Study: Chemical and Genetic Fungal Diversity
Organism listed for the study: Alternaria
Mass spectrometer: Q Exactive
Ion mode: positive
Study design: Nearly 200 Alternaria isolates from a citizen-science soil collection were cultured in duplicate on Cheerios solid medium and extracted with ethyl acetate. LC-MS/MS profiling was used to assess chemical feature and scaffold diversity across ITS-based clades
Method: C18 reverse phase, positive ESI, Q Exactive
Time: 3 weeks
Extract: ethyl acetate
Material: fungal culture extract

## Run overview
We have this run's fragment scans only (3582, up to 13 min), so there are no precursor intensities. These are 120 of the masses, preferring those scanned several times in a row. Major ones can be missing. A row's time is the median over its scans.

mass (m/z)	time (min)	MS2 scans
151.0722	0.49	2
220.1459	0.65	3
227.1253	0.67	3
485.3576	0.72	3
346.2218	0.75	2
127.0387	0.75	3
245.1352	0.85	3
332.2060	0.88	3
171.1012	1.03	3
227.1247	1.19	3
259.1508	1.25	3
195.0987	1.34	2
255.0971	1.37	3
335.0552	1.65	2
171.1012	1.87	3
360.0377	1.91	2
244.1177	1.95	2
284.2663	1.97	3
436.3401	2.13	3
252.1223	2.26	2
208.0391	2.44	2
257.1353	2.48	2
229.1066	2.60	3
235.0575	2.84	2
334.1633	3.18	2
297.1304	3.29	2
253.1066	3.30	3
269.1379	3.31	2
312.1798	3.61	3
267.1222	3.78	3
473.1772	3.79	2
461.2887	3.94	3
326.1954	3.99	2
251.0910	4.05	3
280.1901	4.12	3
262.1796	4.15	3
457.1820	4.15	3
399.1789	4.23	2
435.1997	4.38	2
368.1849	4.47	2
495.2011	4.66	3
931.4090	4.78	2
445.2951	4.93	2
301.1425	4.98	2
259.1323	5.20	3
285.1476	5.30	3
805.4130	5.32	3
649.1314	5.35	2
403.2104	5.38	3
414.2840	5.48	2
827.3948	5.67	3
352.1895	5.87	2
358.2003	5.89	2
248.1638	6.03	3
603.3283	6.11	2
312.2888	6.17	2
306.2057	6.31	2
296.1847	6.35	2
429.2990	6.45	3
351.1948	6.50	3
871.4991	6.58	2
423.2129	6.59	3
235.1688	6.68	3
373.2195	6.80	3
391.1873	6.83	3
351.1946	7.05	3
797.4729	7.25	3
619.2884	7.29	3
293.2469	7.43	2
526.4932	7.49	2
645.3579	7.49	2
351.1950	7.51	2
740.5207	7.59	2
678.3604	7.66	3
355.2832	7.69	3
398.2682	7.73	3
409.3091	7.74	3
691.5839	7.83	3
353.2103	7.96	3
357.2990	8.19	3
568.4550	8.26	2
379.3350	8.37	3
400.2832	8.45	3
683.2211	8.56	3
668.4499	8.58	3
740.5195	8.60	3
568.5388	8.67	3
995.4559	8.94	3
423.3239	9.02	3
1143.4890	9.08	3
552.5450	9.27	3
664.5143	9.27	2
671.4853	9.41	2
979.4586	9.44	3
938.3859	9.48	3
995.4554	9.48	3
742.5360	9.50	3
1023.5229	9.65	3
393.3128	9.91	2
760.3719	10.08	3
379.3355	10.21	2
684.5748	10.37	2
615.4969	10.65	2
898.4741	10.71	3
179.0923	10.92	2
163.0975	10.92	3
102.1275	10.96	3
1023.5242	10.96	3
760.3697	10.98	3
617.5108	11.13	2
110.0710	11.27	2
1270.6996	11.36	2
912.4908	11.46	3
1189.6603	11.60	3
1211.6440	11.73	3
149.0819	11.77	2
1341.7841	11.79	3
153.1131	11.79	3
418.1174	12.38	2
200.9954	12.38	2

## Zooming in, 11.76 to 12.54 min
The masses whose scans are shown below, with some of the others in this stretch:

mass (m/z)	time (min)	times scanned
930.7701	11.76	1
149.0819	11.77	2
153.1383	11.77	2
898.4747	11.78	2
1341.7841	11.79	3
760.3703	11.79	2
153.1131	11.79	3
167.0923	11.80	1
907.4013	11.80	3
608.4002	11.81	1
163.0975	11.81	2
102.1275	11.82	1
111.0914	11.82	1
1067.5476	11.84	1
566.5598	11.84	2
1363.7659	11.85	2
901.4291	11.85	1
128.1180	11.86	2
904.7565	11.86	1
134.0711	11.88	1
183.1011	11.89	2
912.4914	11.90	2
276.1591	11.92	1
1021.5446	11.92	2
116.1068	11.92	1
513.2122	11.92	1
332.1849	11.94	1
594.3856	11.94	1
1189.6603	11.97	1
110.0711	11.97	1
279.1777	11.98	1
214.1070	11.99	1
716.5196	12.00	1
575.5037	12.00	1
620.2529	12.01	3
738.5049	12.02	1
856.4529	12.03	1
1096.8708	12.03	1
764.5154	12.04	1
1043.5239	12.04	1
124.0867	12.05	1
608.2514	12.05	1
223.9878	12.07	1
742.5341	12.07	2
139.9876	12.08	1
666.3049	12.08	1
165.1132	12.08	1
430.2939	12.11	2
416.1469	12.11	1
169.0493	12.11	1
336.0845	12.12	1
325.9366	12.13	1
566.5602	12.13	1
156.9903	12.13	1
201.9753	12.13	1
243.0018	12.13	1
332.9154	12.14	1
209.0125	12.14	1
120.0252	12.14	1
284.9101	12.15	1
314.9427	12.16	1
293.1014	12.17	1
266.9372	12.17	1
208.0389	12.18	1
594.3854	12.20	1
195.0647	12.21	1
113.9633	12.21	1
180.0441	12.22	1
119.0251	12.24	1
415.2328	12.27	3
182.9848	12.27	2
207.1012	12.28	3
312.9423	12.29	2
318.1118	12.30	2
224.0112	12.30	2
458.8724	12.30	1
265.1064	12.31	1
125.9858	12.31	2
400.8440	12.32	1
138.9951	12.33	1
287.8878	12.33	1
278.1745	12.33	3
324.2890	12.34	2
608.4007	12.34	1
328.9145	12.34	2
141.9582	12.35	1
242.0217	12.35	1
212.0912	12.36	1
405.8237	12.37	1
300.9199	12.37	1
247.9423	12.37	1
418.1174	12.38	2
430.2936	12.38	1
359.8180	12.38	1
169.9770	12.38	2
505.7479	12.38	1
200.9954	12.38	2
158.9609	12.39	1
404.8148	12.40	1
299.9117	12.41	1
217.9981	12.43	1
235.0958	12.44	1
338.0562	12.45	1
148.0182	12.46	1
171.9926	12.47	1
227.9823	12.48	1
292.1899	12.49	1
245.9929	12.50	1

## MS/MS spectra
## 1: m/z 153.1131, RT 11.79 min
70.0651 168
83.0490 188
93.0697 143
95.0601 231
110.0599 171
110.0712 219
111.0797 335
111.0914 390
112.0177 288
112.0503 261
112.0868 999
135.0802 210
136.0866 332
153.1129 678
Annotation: The ion is C7H13N4+.
Peak formulas, by exact mass: 70.0651 C4H8N+ | 95.0601 C5H7N2+ | 110.0712 C5H8N3+ | 111.0914 C6H11N2+ | 112.0868 C5H10N3+ | 136.0866 C7H10N3+ | 153.1129 C7H13N4+ (precursor)

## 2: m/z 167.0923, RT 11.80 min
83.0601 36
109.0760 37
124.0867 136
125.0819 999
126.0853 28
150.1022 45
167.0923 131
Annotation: C7H11N4O+; most likely C7H10N4O as [M+H]+. No structure assigned. Class: Organonitrogen compounds.
Peak formulas, by exact mass: 124.0867 C6H10N3+ | 125.0819 C5H9N4+ | 167.0923 C7H11N4O+ (precursor)
Structure candidates for C7H10N4O [M+H]+, most likely first: CC(=O)Nc1nc(C)nc(C)n1 (in silico): 6% | CC(=O)Nc1nnc(C)c(C)n1 (in silico): 5% | N-[6-(methylamino)pyrimidin-4-yl]acetamide, CNc1cc(NC(C)=O)ncn1: 4% | none of these: 85%

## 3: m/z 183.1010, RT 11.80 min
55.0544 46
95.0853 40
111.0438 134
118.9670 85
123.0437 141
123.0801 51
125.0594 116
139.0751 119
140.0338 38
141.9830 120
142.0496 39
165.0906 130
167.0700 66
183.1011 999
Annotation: The ion is C10H15O3+.
Peak formulas, by exact mass: 55.0544 C4H7+ | 95.0853 C7H11+ | 111.0438 C6H7O2+ | 123.0437 C7H7O2+ | 123.0801 C8H11O+ | 125.0594 C7H9O2+ | 139.0751 C8H11O2+ | 165.0906 C10H13O2+ | 167.0700 C9H11O3+ | 183.1011 C10H15O3+ (precursor)

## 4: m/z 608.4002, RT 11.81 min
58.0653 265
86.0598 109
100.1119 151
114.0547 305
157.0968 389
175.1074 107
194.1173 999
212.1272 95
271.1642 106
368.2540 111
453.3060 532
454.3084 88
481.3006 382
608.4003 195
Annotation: C31H54N5O7+; most likely C31H53N5O7 as [M+H]+. No structure assigned. Class: Peptidomimetics.
Peak formulas, by exact mass: 58.0653 C3H8N+ | 86.0598 C4H8NO+ | 100.1119 C6H14N+ | 114.0547 C5H8NO2+ | 157.0968 C7H13N2O2+ | 175.1074 C7H15N2O3+ | 194.1173 C11H16NO2+ | 212.1272 C11H18NO3+ | 271.1642 C13H23N2O4+ | 368.2540 C19H34N3O4+ | 453.3060 C23H41N4O5+ | 481.3006 C24H41N4O6+ | 608.4003 C31H54N5O7+ (precursor)
Structure candidates for C31H53N5O7 [M+H]+, most likely first: CCC(C)C1NC(=O)C2CCCN2C(=O)C(C(C)CC)OC(=O)CCNC(=O)C(C)N(C)C(=O)C(C(C)CC)N(C)C1=O: 7% | CCC(C)C1N=C(O)C2CCCN2C(=O)C(CC(C)C)OC(=O)CCN=C(O)C(C)N(C)C(=O)C(C(C)CC)N(C)C1=O: 6% | none of these: 87%

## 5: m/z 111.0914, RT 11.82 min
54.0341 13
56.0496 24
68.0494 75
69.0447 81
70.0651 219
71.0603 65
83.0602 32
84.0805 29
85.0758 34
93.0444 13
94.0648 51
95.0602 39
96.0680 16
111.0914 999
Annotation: The ion is C6H11N2+.
Peak formulas, by exact mass: 54.0341 C3H4N+ | 56.0496 C3H6N+ | 68.0494 C4H6N+ | 69.0447 C3H5N2+ | 70.0651 C4H8N+ | 71.0603 C3H7N2+ | 83.0602 C4H7N2+ | 84.0805 C5H10N+ | 85.0758 C4H9N2+ | 94.0648 C6H8N+ | 95.0602 C5H7N2+ | 111.0914 C6H11N2+ (precursor)

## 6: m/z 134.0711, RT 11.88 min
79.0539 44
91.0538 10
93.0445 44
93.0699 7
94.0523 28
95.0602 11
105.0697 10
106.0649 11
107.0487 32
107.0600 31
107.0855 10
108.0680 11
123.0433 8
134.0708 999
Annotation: The ion is C7H8N3+.
Peak formulas, by exact mass: 79.0539 C6H7+ | 93.0445 C5H5N2+ | 94.0523 C5H6N2+• | 95.0602 C5H7N2+ | 107.0600 C6H7N2+ | 108.0680 C6H8N2+• | 134.0708 C7H8N3+ (precursor)

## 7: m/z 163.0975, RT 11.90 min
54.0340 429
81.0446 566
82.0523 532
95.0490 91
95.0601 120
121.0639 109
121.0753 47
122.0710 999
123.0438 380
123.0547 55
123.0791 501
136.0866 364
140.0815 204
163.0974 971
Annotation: The ion is C8H11N4+.
Peak formulas, by exact mass: 54.0340 C3H4N+ | 81.0446 C4H5N2+ | 95.0601 C5H7N2+ | 121.0639 C6H7N3+• | 121.0753 C7H9N2+ | 122.0710 C6H8N3+ | 123.0791 C6H9N3+• | 136.0866 C7H10N3+ | 163.0974 C8H11N4+ (precursor)

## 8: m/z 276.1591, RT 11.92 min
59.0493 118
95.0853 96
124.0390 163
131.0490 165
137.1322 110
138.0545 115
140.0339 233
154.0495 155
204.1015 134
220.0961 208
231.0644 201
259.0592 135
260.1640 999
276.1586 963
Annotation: C16H22NO3+; most likely C16H21NO3 as [M+H]+. No structure assigned.
Peak formulas, by exact mass: 59.0493 C3H7O+ | 95.0853 C7H11+ | 124.0390 C6H6NO2+ | 131.0490 C9H7O+ | 137.1322 C10H17+ | 138.0545 C7H8NO2+ | 140.0339 C6H6NO3+ | 154.0495 C7H8NO3+ | 204.1015 C12H14NO2+ | 220.0961 C12H14NO3+ | 276.1586 C16H22NO3+ (precursor)
Structure candidates for C16H21NO3 [M+H]+, most likely first: C=C1CC(C)CC2(C)C(C)Oc3ccn(O)c(=O)c3C12 (in silico): 13% | CC1=CC(C)C2c3c(ccn(O)c3=O)OC(C)(C1)C2C (in silico): 5% | none of these: 82%

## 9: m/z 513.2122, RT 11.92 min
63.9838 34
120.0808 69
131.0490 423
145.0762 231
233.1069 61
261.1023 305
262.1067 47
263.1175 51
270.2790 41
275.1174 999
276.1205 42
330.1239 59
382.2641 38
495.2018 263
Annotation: C29H29N4O5+; most likely C29H28N4O5 as [M+H]+. No structure assigned. Class: Carboxylic acids and derivatives.
Peak formulas, by exact mass: 120.0808 C8H10N+ | 131.0490 C9H7O+ | 145.0762 C9H9N2+ | 233.1069 C16H13N2+ | 261.1023 C17H13N2O+ | 263.1175 C17H15N2O+ | 275.1174 C18H15N2O+ | 330.1239 C20H16N3O2+ | 495.2018 C29H27N4O4+

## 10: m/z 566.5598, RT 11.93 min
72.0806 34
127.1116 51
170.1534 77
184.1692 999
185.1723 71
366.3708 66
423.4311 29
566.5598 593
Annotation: C35H72N3O2+; most likely C35H71N3O2 as [M+H]+. No structure assigned. Class: Fatty Acyls.
Peak formulas, by exact mass: 127.1116 C8H15O+ | 170.1534 C10H20NO+ | 184.1692 C11H22NO+ | 366.3708 C24H48NO+ | 566.5598 C35H72N3O2+ (precursor)
Structure candidates for C35H71N3O2 [M+H]+, most likely first: CCCCCCCCCCCCCCCCCCCC(=O)NCCCCNCCCNC(=O)CCCCCCC (in silico): 14% | none of these: 86%

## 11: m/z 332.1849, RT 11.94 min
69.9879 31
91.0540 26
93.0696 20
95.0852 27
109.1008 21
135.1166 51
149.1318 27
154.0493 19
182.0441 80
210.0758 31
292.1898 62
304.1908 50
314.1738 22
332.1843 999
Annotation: The ion is C19H26NO4+.
Peak formulas, by exact mass: 91.0540 C7H7+ | 93.0696 C7H9+ | 95.0852 C7H11+ | 109.1008 C8H13+ | 135.1166 C10H15+ | 149.1318 C11H17+ | 154.0493 C7H8NO3+ | 182.0441 C8H8NO4+ | 210.0758 C10H12NO4+ | 304.1908 C18H26NO3+ | 314.1738 C19H24NO3+ | 332.1843 C19H26NO4+ (precursor)

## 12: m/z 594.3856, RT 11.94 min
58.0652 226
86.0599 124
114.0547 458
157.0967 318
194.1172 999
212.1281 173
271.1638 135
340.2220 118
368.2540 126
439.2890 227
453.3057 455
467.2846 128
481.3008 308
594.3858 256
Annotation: Tentative: Destruxin B (C30H51N5O7, [M+H]+), CCC(C)C1NC(=O)C2CCCN2C(=O)C(CC(C)C)OC(=O)CCNC(=O)C(C)N(C)C(=O)C(C(C)C)N(C)C1=O, or a close isomer. (Organic acids and derivatives / Peptidomimetics).
Peak formulas, by exact mass: 58.0652 C3H8N+ | 86.0599 C4H8NO+ | 114.0547 C5H8NO2+ | 157.0967 C7H13N2O2+ | 194.1172 C11H16NO2+ | 212.1281 C11H18NO3+ | 271.1638 C13H23N2O4+ | 340.2220 C17H30N3O4+ | 368.2540 C19H34N3O4+ | 453.3057 C23H41N4O5+ | 481.3008 C24H41N4O6+ | 594.3858 C30H52N5O7+ (precursor)

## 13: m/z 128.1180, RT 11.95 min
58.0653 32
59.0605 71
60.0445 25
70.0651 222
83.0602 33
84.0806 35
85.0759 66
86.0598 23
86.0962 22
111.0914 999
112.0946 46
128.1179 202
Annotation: The ion is C6H14N3+.
Peak formulas, by exact mass: 59.0605 C2H7N2+ | 70.0651 C4H8N+ | 85.0759 C4H9N2+ | 111.0914 C6H11N2+ | 128.1179 C6H14N3+ (precursor)
Structure candidates for C6H13N3 [M+H]+, most likely first: 2-(2-methyl-4,5-dihydroimidazol-1-yl)ethanamine, CC1=NCCN1CCN: 10% | none of these: 90%

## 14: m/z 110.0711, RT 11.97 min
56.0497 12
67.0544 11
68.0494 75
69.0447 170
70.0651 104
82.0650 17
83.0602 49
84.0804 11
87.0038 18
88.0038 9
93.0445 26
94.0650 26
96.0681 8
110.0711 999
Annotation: The ion is C5H8N3+.
Peak formulas, by exact mass: 56.0497 C3H6N+ | 68.0494 C4H6N+ | 69.0447 C3H5N2+ | 70.0651 C4H8N+ | 83.0602 C4H7N2+ | 93.0445 C5H5N2+ | 110.0711 C5H8N3+ (precursor)

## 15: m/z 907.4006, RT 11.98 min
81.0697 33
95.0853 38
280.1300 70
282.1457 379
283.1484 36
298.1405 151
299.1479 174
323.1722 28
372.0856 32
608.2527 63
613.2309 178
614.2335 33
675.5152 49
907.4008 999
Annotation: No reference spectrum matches. Formula: undetermined. Low-mass fragments fit 95.0853 C7H11+, 81.0697 C6H9+.

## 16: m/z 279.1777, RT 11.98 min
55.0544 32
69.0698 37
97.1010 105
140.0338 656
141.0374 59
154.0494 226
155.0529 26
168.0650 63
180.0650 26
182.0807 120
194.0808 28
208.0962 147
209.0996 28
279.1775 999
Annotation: C16H24NO3+; most likely C16H23NO3 as [M+H]+. No structure assigned. The selected precursor is its M+1 isotope peak.

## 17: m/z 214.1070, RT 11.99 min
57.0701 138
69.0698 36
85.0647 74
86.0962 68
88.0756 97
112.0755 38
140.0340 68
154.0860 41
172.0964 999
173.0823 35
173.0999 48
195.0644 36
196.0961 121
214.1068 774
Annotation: The ion is C10H16NO4+.
Peak formulas, by exact mass: 57.0701 C4H9+ | 85.0647 C5H9O+ | 86.0962 C5H12N+ | 88.0756 C4H10NO+ | 140.0340 C6H6NO3+ | 154.0860 C8H12NO2+ | 172.0964 C8H14NO3+ | 196.0961 C10H14NO3+ | 214.1068 C10H16NO4+ (precursor)

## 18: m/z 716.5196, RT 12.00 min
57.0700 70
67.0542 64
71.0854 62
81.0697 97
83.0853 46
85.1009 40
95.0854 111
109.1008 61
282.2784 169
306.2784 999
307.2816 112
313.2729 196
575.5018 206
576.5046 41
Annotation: Lipid PE 34:2 (C39H74NO8P, [M+H]+); chains and positions are not fixed.
Peak formulas, by exact mass: 57.0700 C4H9+ | 67.0542 C5H7+ | 71.0854 C5H11+ | 81.0697 C6H9+ | 83.0853 C6H11+ | 85.1009 C6H13+ | 95.0854 C7H11+ | 109.1008 C8H13+ | 282.2784 C18H36NO+ | 306.2784 C20H36NO+ | 313.2729 C19H37O3+ | 575.5018 C37H67O4+

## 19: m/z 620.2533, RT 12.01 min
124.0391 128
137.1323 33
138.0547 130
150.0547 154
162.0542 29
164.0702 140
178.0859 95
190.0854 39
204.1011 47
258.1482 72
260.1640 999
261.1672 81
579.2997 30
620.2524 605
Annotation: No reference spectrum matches. Tentative formulas, best first: C27H42NO15+ 0.85. If C27H42NO15+: fragment formulas: 260.1640 C16H22NO2+, 258.1482 C16H20NO2+, 204.1011 C12H14NO2+, 178.0859 C10H12NO2+, 164.0702 C9H10NO2+, 150.0547 C8H8NO2+.

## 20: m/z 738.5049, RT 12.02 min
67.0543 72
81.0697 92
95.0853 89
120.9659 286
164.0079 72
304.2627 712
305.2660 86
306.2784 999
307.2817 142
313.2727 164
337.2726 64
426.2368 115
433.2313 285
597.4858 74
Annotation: Tentatively the lipid PE 34:2 (C39H74NO8P, [M+Na]+).
Peak formulas, by exact mass: 67.0543 C5H7+ | 81.0697 C6H9+ | 95.0853 C7H11+ | 164.0079 C2H8NNaO4P+ | 304.2627 C20H34NO+ | 306.2784 C20H36NO+ | 313.2727 C19H37O3+ | 337.2726 C21H37O3+ | 426.2368 C20H38NNaO5P+ | 433.2313 C19H39NaO7P+

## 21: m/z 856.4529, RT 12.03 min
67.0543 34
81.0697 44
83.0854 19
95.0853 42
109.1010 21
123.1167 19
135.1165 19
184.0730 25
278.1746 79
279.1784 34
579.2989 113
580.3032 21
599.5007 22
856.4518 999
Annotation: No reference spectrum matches. Formula: undetermined. Low-mass fragments fit 135.1165 C10H15+, 123.1167 C9H15+, 109.1010 C8H13+, 95.0853 C7H11+, 83.0854 C6H11+, 81.0697 C6H9+, 67.0543 C5H7+.

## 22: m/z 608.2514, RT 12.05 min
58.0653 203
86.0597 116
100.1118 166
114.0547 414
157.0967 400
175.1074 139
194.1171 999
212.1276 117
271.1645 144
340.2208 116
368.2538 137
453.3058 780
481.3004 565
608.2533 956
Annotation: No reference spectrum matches. Formula: undetermined. Low-mass fragments fit 157.0967 C7H13N2O2+, 114.0547 C5H8NO2+, 100.1118 C6H14N+, 86.0597 C4H8NO+, 58.0653 C3H8N+.

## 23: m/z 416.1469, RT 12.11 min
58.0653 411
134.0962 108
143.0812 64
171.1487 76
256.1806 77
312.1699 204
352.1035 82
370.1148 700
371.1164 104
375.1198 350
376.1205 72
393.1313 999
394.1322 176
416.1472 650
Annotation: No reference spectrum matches. Formula: undetermined. Low-mass fragments fit 171.1487 C9H19N2O+, 143.0812 C6H11N2O2+, 134.0962 C9H12N+, 58.0653 C3H8N+.

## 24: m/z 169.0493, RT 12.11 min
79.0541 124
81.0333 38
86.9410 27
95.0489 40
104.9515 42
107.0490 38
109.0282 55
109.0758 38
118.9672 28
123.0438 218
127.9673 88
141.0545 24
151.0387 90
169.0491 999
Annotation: C8H9O4+; most likely C8H8O4 as [M+H]+. No structure assigned.
Peak formulas, by exact mass: 79.0541 C6H7+ | 81.0333 C5H5O+ | 95.0489 C6H7O+ | 107.0490 C7H7O+ | 109.0282 C6H5O2+ | 123.0438 C7H7O2+ | 141.0545 C7H9O3+ | 151.0387 C8H7O3+ | 169.0491 C8H9O4+ (precursor)
Structure candidates for C8H8O4 [M+H]+, most likely first: Norcantharidin, O=C1OC(=O)C2C3CCC(O3)C12: 10% | none of these: 90%

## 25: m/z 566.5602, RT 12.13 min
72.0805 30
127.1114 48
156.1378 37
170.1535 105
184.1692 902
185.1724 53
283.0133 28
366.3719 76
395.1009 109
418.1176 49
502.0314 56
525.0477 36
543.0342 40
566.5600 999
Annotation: C35H72N3O2+; most likely C35H71N3O2 as [M+H]+. No structure assigned.
Peak formulas, by exact mass: 127.1114 C8H15O+ | 156.1378 C9H18NO+ | 170.1535 C10H20NO+ | 184.1692 C11H22NO+ | 366.3719 C24H48NO+ | 566.5600 C35H72N3O2+ (precursor)
Structure candidates for C35H71N3O2 [M+H]+, most likely first: CCCCCCCCCCCCCCCCCCCC(=O)NCCCCNCCCNC(=O)CCCCCCC (in silico): 14% | none of these: 86%

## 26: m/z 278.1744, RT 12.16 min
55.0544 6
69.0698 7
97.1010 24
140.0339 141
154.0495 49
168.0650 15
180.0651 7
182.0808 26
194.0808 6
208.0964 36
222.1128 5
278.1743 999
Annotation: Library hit: 2-hydroxy-6,6a,8,10-tetramethyl-6,7,8,9,10,10a-hexahydroisochromeno[4,3-c]pyridin-1-one; C16H23NO3; [M+H]+; CC1CC(C)C2c3c(ccn(O)c3=O)OC(C)C2(C)C1. Class: Benzopyrans.
Peak formulas, by exact mass: 140.0339 C6H6NO3+ | 154.0495 C7H8NO3+ | 168.0650 C8H10NO3+ | 180.0651 C9H10NO3+ | 182.0808 C9H12NO3+ | 194.0808 C10H12NO3+ | 208.0964 C11H14NO3+ | 222.1128 C12H16NO3+ | 278.1743 C16H24NO3+ (precursor)

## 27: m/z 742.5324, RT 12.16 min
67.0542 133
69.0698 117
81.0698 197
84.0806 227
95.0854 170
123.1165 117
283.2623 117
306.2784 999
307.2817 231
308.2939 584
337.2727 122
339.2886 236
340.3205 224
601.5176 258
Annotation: [M+H]+ of C41H76NO8P; a weak lead is LNAPE 18:1/N-18:2, CCCCCC=CCC=CCCCCCCCC(=O)NCCOP(=O)(O)OCC(O)COC(=O)CCCCCCCC=CCCCCCCCC or something close to it. Class: Glycerophospholipids.
Peak formulas, by exact mass: 67.0542 C5H7+ | 69.0698 C5H9+ | 81.0698 C6H9+ | 84.0806 C5H10N+ | 95.0854 C7H11+ | 123.1165 C9H15+ | 283.2623 C18H35O2+ | 306.2784 C20H36NO+ | 308.2939 C20H38NO+ | 337.2727 C21H37O3+ | 339.2886 C21H39O3+ | 340.3205 C21H42NO2+ | 601.5176 C39H69O4+

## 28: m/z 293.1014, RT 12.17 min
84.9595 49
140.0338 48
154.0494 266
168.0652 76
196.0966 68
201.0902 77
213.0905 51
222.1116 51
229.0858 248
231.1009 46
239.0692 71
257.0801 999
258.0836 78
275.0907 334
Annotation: C15H16O6, [M+H]+: Altenuene or an isomer (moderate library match). c12c(O)cc(OC)cc1C1=CC(O)C(O)CC1(C)OC2=O. Belongs to Benzopyrans.
Peak formulas, by exact mass: 201.0902 C13H13O2+ | 213.0905 C14H13O2+ | 229.0858 C14H13O3+ | 231.1009 C14H15O3+ | 239.0692 C15H11O3+ | 257.0801 C15H13O4+ | 275.0907 C15H15O5+

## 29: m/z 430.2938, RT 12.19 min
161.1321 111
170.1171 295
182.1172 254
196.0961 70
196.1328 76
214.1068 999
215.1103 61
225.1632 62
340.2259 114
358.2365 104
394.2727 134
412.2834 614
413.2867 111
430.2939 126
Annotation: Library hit: CC(CC)c1c(O)c(C(=O)C2C3C(C)CC(C)CC3C=CC2C2(C)OC2C)c(O)n1C; C26H39NO4; [M+H]+.
Peak formulas, by exact mass: 161.1321 C12H17+ | 170.1171 C9H16NO2+ (*c1c(O)c(C(C)CC)n(C)c1O) | 182.1172 C10H16NO2+ | 196.0961 C10H14NO3+ (*C(=O)c1c(O)c(C(C)CC)n(C)c1O) | 196.1328 C11H18NO2+ | 214.1068 C10H16NO4+ | 225.1632 C17H21+ | 340.2259 C22H30NO2+ | 358.2365 C22H32NO3+ (*C1C=CC2CC(C)CC(C)C2C1C(=O)c1c(O)c(C(C)CC)n(C)c1O) | 394.2727 C26H36NO2+ | 412.2834 C26H38NO3+ | 430.2939 C26H40NO4+ (precursor)

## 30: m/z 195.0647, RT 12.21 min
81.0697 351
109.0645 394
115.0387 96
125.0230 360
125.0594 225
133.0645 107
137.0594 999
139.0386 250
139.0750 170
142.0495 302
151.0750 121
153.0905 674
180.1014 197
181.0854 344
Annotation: C10H11O4+; most likely C10H10O4 as [M+H]+. No structure assigned.
Peak formulas, by exact mass: 81.0697 C6H9+ | 109.0645 C7H9O+ | 115.0387 C5H7O3+ | 125.0230 C6H5O3+ | 125.0594 C7H9O2+ | 133.0645 C9H9O+ | 137.0594 C8H9O2+ | 139.0386 C7H7O3+ | 139.0750 C8H11O2+ | 151.0750 C9H11O2+

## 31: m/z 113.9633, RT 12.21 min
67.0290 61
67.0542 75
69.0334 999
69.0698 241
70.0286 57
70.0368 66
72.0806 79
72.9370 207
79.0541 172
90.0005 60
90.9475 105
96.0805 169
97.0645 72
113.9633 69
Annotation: Probably not a sample metabolite as such: iron adduct ion, FeC2H4NO+. This scan alone may not settle the call.

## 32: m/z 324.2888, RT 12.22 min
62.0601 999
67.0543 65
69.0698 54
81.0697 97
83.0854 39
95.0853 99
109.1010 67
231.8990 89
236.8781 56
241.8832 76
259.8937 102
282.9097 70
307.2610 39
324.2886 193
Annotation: NAE 18:2, C20H37NO2, [M+H]+; N-acylethanolamine by its class-specific fragments.
Peak formulas, by exact mass: 62.0601 C2H8NO+ | 67.0543 C5H7+ | 69.0698 C5H9+ | 81.0697 C6H9+ | 95.0853 C7H11+ | 109.1010 C8H13+ | 324.2886 C20H38NO2+ (precursor)

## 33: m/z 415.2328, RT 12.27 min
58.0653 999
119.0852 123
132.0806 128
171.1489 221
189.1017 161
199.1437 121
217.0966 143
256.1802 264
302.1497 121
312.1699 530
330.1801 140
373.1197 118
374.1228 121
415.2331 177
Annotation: Tentative: Tentoxin (C22H30N4O4, [M+H]+), C1(=Cc2ccccc2)C(=O)NCC(=O)N(C)C(C)C(=O)NC(CC(C)C)C(=O)N1C, or a close isomer.
Peak formulas, by exact mass: 58.0653 C3H8N+ | 132.0806 C9H10N+ | 171.1489 C9H19N2O+ | 189.1017 C11H13N2O+ | 199.1437 C10H19N2O2+ | 217.0966 C12H13N2O2+ | 256.1802 C16H22N3+ | 302.1497 C16H20N3O3+ | 312.1699 C18H22N3O2+ | 330.1801 C18H24N3O3+ | 415.2331 C22H31N4O4+ (precursor)

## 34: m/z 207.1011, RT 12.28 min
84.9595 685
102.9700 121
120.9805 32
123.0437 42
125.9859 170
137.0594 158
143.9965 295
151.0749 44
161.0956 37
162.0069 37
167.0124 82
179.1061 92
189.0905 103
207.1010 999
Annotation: The ion is C12H15O3+. This scan alone may not settle the call. Some main peaks are unassigned, so the spectrum may be mixed.

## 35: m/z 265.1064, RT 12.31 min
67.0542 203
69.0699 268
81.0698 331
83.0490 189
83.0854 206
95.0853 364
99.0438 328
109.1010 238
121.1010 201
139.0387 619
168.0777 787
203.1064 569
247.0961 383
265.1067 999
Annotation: The ion is C14H17O5+.
Peak formulas, by exact mass: 67.0542 C5H7+ | 69.0699 C5H9+ | 81.0698 C6H9+ | 83.0490 C5H7O+ | 83.0854 C6H11+ | 95.0853 C7H11+ | 99.0438 C5H7O2+ | 109.1010 C8H13+ | 121.1010 C9H13+ | 139.0387 C7H7O3+ | 168.0777 C9H12O3+• | 203.1064 C13H15O2+ | 247.0961 C14H15O4+ | 265.1067 C14H17O5+ (precursor)

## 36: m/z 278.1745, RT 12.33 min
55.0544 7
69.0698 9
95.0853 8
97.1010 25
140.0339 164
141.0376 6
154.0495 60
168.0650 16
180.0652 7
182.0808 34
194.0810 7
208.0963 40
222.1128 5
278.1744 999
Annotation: The ion is C16H24NO3+.
Peak formulas, by exact mass: 55.0544 C4H7+ | 69.0698 C5H9+ | 95.0853 C7H11+ | 97.1010 C7H13+ | 140.0339 C6H6NO3+ | 154.0495 C7H8NO3+ | 168.0650 C8H10NO3+ | 180.0652 C9H10NO3+ | 182.0808 C9H12NO3+ | 194.0810 C10H12NO3+ | 208.0963 C11H14NO3+ | 278.1744 C16H24NO3+ (precursor)

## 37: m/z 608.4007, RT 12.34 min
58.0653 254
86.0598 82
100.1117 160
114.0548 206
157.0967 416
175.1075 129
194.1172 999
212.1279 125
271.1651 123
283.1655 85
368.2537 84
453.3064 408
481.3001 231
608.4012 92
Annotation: C31H54N5O7+; most likely C31H53N5O7 as [M+H]+. No structure assigned.
Peak formulas, by exact mass: 58.0653 C3H8N+ | 86.0598 C4H8NO+ | 100.1117 C6H14N+ | 114.0548 C5H8NO2+ | 157.0967 C7H13N2O2+ | 175.1075 C7H15N2O3+ | 194.1172 C11H16NO2+ | 212.1279 C11H18NO3+ | 271.1651 C13H23N2O4+ | 283.1655 C14H23N2O4+ | 368.2537 C19H34N3O4+ | 453.3064 C23H41N4O5+ | 481.3001 C24H41N4O6+ | 608.4012 C31H54N5O7+ (precursor)
Structure candidates for C31H53N5O7 [M+H]+, most likely first: CCC(C)C1NC(=O)C2CCCN2C(=O)C(C(C)CC)OC(=O)CCNC(=O)C(C)N(C)C(=O)C(C(C)CC)N(C)C1=O: 7% | CCC(C)C1N=C(O)C2CCCN2C(=O)C(CC(C)C)OC(=O)CCN=C(O)C(C)N(C)C(=O)C(C(C)CC)N(C)C1=O: 6% | none of these: 87%

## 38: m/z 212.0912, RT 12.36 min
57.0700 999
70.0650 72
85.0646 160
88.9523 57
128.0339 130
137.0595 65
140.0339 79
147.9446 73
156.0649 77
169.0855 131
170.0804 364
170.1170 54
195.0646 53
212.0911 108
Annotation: The ion is C10H14NO4+.
Peak formulas, by exact mass: 57.0700 C4H9+ | 70.0650 C4H8N+ | 85.0646 C5H9O+ | 128.0339 C5H6NO3+ | 137.0595 C8H9O2+ | 140.0339 C6H6NO3+ | 156.0649 C7H10NO3+ | 169.0855 C9H13O3+ | 170.0804 C8H12NO3+ | 195.0646 C10H11O4+ | 212.0911 C10H14NO4+ (precursor)

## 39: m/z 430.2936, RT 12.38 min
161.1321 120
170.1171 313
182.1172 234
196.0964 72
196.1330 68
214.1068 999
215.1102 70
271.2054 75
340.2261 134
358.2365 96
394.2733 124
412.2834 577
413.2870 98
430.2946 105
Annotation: [M+H]+ of C26H39NO4; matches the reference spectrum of CCC(C)c1c(O)c(C(=O)C2C3C(C)CC(C)CC3C=CC2C2(C)OC2C)c(O)n1C.
Peak formulas, by exact mass: 161.1321 C12H17+ | 170.1171 C9H16NO2+ (*c1c(O)c(C(C)CC)n(C)c1O) | 182.1172 C10H16NO2+ | 196.0964 C10H14NO3+ (*C(=O)c1c(O)c(C(C)CC)n(C)c1O) | 196.1330 C11H18NO2+ | 214.1068 C10H16NO4+ | 340.2261 C22H30NO2+ | 358.2365 C22H32NO3+ (*C1C=CC2CC(C)CC(C)C2C1C(=O)c1c(O)c(C(C)CC)n(C)c1O) | 394.2733 C26H36NO2+ | 412.2834 C26H38NO3+ | 430.2946 C26H40NO4+ (precursor)

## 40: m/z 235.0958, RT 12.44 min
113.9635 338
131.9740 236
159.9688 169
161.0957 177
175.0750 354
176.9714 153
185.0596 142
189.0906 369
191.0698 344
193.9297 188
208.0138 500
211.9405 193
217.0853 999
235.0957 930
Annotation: The ion is C13H15O4+.
Peak formulas, by exact mass: 161.0957 C11H13O+ | 175.0750 C11H11O2+ | 185.0596 C12H9O2+ | 189.0906 C12H13O2+ | 191.0698 C11H11O3+ | 217.0853 C13H13O3+ | 235.0957 C13H15O4+ (precursor)

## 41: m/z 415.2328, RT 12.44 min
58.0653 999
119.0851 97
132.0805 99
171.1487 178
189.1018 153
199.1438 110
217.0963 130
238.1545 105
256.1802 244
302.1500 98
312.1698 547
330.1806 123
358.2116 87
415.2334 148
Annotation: C22H30N4O4, [M+H]+: Tentoxin or an isomer (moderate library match). CC(C)CC1NC(=O)C(C)N(C)C(=O)CNC(=O)C(=Cc2ccccc2)N(C)C1=O. Compound class: Organic acids and derivatives / Carboxylic acids and derivatives.
Peak formulas, by exact mass: 58.0653 C3H8N+ | 132.0805 C9H10N+ | 171.1487 C9H19N2O+ | 189.1018 C11H13N2O+ | 199.1438 C10H19N2O2+ | 217.0963 C12H13N2O2+ | 238.1545 C12H20N3O2+ | 256.1802 C16H22N3+ | 302.1500 C16H20N3O3+ | 312.1698 C18H22N3O2+ | 330.1806 C18H24N3O3+ | 358.2116 C20H28N3O3+ | 415.2334 C22H31N4O4+ (precursor)

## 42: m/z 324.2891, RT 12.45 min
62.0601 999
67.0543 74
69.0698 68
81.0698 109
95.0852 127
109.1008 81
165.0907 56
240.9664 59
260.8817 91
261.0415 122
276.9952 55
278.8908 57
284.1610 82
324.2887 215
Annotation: NAE 18:2, C20H37NO2, [M+H]+; N-acylethanolamine by its class-specific fragments.
Peak formulas, by exact mass: 62.0601 C2H8NO+ | 67.0543 C5H7+ | 69.0698 C5H9+ | 81.0698 C6H9+ | 95.0852 C7H11+ | 109.1008 C8H13+ | 165.0907 C10H13O2+ | 324.2887 C20H38NO2+ (precursor)

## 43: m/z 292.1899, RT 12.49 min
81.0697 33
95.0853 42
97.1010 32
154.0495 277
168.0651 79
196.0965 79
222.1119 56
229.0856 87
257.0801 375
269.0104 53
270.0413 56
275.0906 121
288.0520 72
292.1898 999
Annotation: C17H26NO3+; most likely C17H25NO3 as [M+H]+. No structure assigned.

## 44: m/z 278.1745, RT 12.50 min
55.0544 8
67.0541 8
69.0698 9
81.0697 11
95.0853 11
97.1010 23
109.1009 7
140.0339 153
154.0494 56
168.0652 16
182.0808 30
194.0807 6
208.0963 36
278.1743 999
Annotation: C16H24NO3+; most likely C16H23NO3 as [M+H]+. No structure assigned.
Peak formulas, by exact mass: 55.0544 C4H7+ | 67.0541 C5H7+ | 69.0698 C5H9+ | 81.0697 C6H9+ | 95.0853 C7H11+ | 97.1010 C7H13+ | 109.1009 C8H13+ | 140.0339 C6H6NO3+ | 154.0494 C7H8NO3+ | 168.0652 C8H10NO3+ | 182.0808 C9H12NO3+ | 194.0807 C10H12NO3+ | 208.0963 C11H14NO3+ | 278.1743 C16H24NO3+ (precursor)
Structure candidates for C16H23NO3 [M+H]+, most likely first: Cordypyridone B, C=CC1(C)CC(C)CC(C)C1c1c(O)ccn(O)c1=O: 33% | CC1CC(C)C2c3c(ccn(O)c3=O)OC(C)C2(C)C1: 16% | C=CCC1CC(C)CC(C)C1c1c(O)ccn(O)c1=O: 12% | Hypocrellutin A, CC1CC(C)C2c3c(ccn(O)c3=O)OC(C)(C1)C2C: 10% | none of these: 29%

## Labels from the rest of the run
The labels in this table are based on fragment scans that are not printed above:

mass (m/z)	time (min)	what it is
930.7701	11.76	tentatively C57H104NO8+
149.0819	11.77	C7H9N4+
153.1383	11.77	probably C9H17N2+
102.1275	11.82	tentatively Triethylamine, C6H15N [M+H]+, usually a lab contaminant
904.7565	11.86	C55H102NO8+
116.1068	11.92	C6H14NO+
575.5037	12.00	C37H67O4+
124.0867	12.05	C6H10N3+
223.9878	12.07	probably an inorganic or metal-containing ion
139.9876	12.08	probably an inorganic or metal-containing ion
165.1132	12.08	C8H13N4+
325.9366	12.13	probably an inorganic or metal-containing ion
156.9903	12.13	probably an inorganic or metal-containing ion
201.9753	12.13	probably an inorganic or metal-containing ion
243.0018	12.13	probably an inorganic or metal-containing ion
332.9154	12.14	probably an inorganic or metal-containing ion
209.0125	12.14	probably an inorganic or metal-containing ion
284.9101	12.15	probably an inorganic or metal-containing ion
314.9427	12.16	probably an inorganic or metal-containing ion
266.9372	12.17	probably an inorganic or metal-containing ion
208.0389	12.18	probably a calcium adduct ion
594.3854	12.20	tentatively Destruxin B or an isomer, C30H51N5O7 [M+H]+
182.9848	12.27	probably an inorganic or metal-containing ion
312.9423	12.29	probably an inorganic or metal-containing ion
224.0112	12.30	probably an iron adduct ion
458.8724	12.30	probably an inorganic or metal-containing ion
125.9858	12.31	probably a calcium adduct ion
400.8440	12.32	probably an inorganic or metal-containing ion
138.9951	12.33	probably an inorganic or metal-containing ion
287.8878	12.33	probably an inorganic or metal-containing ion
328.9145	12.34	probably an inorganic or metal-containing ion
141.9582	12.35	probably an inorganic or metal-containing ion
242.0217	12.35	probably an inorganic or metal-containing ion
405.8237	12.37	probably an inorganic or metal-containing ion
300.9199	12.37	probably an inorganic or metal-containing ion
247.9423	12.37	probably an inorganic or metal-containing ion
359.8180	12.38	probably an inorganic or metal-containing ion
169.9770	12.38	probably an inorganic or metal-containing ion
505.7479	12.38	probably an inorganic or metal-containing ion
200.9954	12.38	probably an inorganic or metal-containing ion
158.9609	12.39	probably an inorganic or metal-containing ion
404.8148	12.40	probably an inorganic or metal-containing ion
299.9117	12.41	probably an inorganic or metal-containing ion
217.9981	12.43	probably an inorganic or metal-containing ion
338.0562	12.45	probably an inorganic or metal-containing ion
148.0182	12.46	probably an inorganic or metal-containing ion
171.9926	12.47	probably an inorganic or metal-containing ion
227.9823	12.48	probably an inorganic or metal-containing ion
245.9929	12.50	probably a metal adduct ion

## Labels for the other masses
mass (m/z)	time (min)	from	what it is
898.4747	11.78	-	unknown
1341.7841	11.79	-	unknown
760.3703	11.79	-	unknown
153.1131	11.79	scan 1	C7H13N4+
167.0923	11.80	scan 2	probably C7H10N4O [M+H]+
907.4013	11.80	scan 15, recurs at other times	unknown (perhaps background, or a peak's tail)
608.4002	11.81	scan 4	probably C31H53N5O7 [M+H]+
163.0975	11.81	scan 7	C8H11N4+
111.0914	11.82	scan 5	C6H11N2+
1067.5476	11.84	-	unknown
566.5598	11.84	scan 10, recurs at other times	probably C35H71N3O2 [M+H]+ (perhaps background, or a peak's tail)
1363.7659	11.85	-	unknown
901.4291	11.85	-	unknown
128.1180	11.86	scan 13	C6H14N3+
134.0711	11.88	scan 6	C7H8N3+
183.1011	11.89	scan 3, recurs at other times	C10H15O3+ (perhaps background, or a peak's tail)
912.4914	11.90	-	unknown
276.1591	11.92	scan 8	probably C16H21NO3 [M+H]+
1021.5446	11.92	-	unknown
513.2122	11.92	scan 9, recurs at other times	probably C29H28N4O5 [M+H]+ (perhaps background, or a peak's tail)
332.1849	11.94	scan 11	C19H26NO4+
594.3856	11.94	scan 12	tentatively Destruxin B or an isomer, C30H51N5O7 [M+H]+
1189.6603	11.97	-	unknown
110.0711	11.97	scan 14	C5H8N3+
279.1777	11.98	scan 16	perhaps an isotope peak of C16H24NO3+
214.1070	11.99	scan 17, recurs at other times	C10H16NO4+ (perhaps background, or a peak's tail)
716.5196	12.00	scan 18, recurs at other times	PE 34:2, C39H74NO8P [M+H]+ (perhaps background, or a peak's tail)
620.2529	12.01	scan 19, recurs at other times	unknown (perhaps background, or a peak's tail)
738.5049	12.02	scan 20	tentatively PE 34:2, C39H74NO8P [M+Na]+
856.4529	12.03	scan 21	unknown
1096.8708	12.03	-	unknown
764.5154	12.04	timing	probably [M+Na]+ of the molecule that gives 742.5341 (tentatively LNAPE 18:1/N-18:2 or an isomer)
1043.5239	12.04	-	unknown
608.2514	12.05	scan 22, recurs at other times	unknown (perhaps background, or a peak's tail)
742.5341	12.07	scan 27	tentatively LNAPE 18:1/N-18:2 or an isomer, C41H76NO8P [M+H]+
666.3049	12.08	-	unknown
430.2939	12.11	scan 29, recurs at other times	putatively CCC(C)c1c(O)c(C(=O)C2C3C(C)CC(C)CC3C=CC2C2(C)OC2C)c(O)n1C, C26H39NO4 [M+H]+ (perhaps background, or a peak's tail)
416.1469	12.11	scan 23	unknown
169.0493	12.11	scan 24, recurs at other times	probably C8H8O4 [M+H]+ (perhaps background, or a peak's tail)
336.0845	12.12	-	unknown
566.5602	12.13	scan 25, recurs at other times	probably C35H71N3O2 [M+H]+ (perhaps background, or a peak's tail)
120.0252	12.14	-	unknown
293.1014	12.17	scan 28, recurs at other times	tentatively Altenuene or an isomer, C15H16O6 [M+H]+ (perhaps background, or a peak's tail)
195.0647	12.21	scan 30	probably C10H10O4 [M+H]+
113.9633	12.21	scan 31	probably an iron adduct ion
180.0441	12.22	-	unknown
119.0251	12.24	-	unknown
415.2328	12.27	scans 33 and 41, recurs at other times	tentatively Tentoxin or an isomer, C22H30N4O4 [M+H]+ (perhaps background, or a peak's tail)
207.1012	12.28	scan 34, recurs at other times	probably C12H15O3+ (the spectrum may be mixed) (perhaps background, or a peak's tail)
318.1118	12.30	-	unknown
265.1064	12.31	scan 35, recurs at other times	C14H17O5+ (perhaps background, or a peak's tail)
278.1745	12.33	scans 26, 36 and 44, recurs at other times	putatively 2-hydroxy-6,6a,8,10-tetramethyl-6,7,8,9,10,10a-hexahydroisochromeno[4,3-c]pyridin-1-one, C16H23NO3 [M+H]+ (perhaps background, or a peak's tail)
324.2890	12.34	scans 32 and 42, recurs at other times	NAE 18:2, C20H37NO2 [M+H]+ (perhaps background, or a peak's tail)
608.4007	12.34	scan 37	probably C31H53N5O7 [M+H]+
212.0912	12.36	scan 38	C10H14NO4+
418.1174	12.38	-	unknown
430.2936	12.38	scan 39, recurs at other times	putatively CCC(C)c1c(O)c(C(=O)C2C3C(C)CC(C)CC3C=CC2C2(C)OC2C)c(O)n1C, C26H39NO4 [M+H]+ (perhaps background, or a peak's tail)
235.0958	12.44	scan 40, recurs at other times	C13H15O4+ (perhaps background, or a peak's tail)
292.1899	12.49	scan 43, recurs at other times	probably C17H25NO3 [M+H]+ (perhaps background, or a peak's tail)

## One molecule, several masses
- At 12.07 min, 2 masses probably come from one molecule, tentatively LNAPE 18:1/N-18:2 or an isomer (C41H76NO8P): 742.5341 [M+H]+ and 764.5154 [M+Na]+.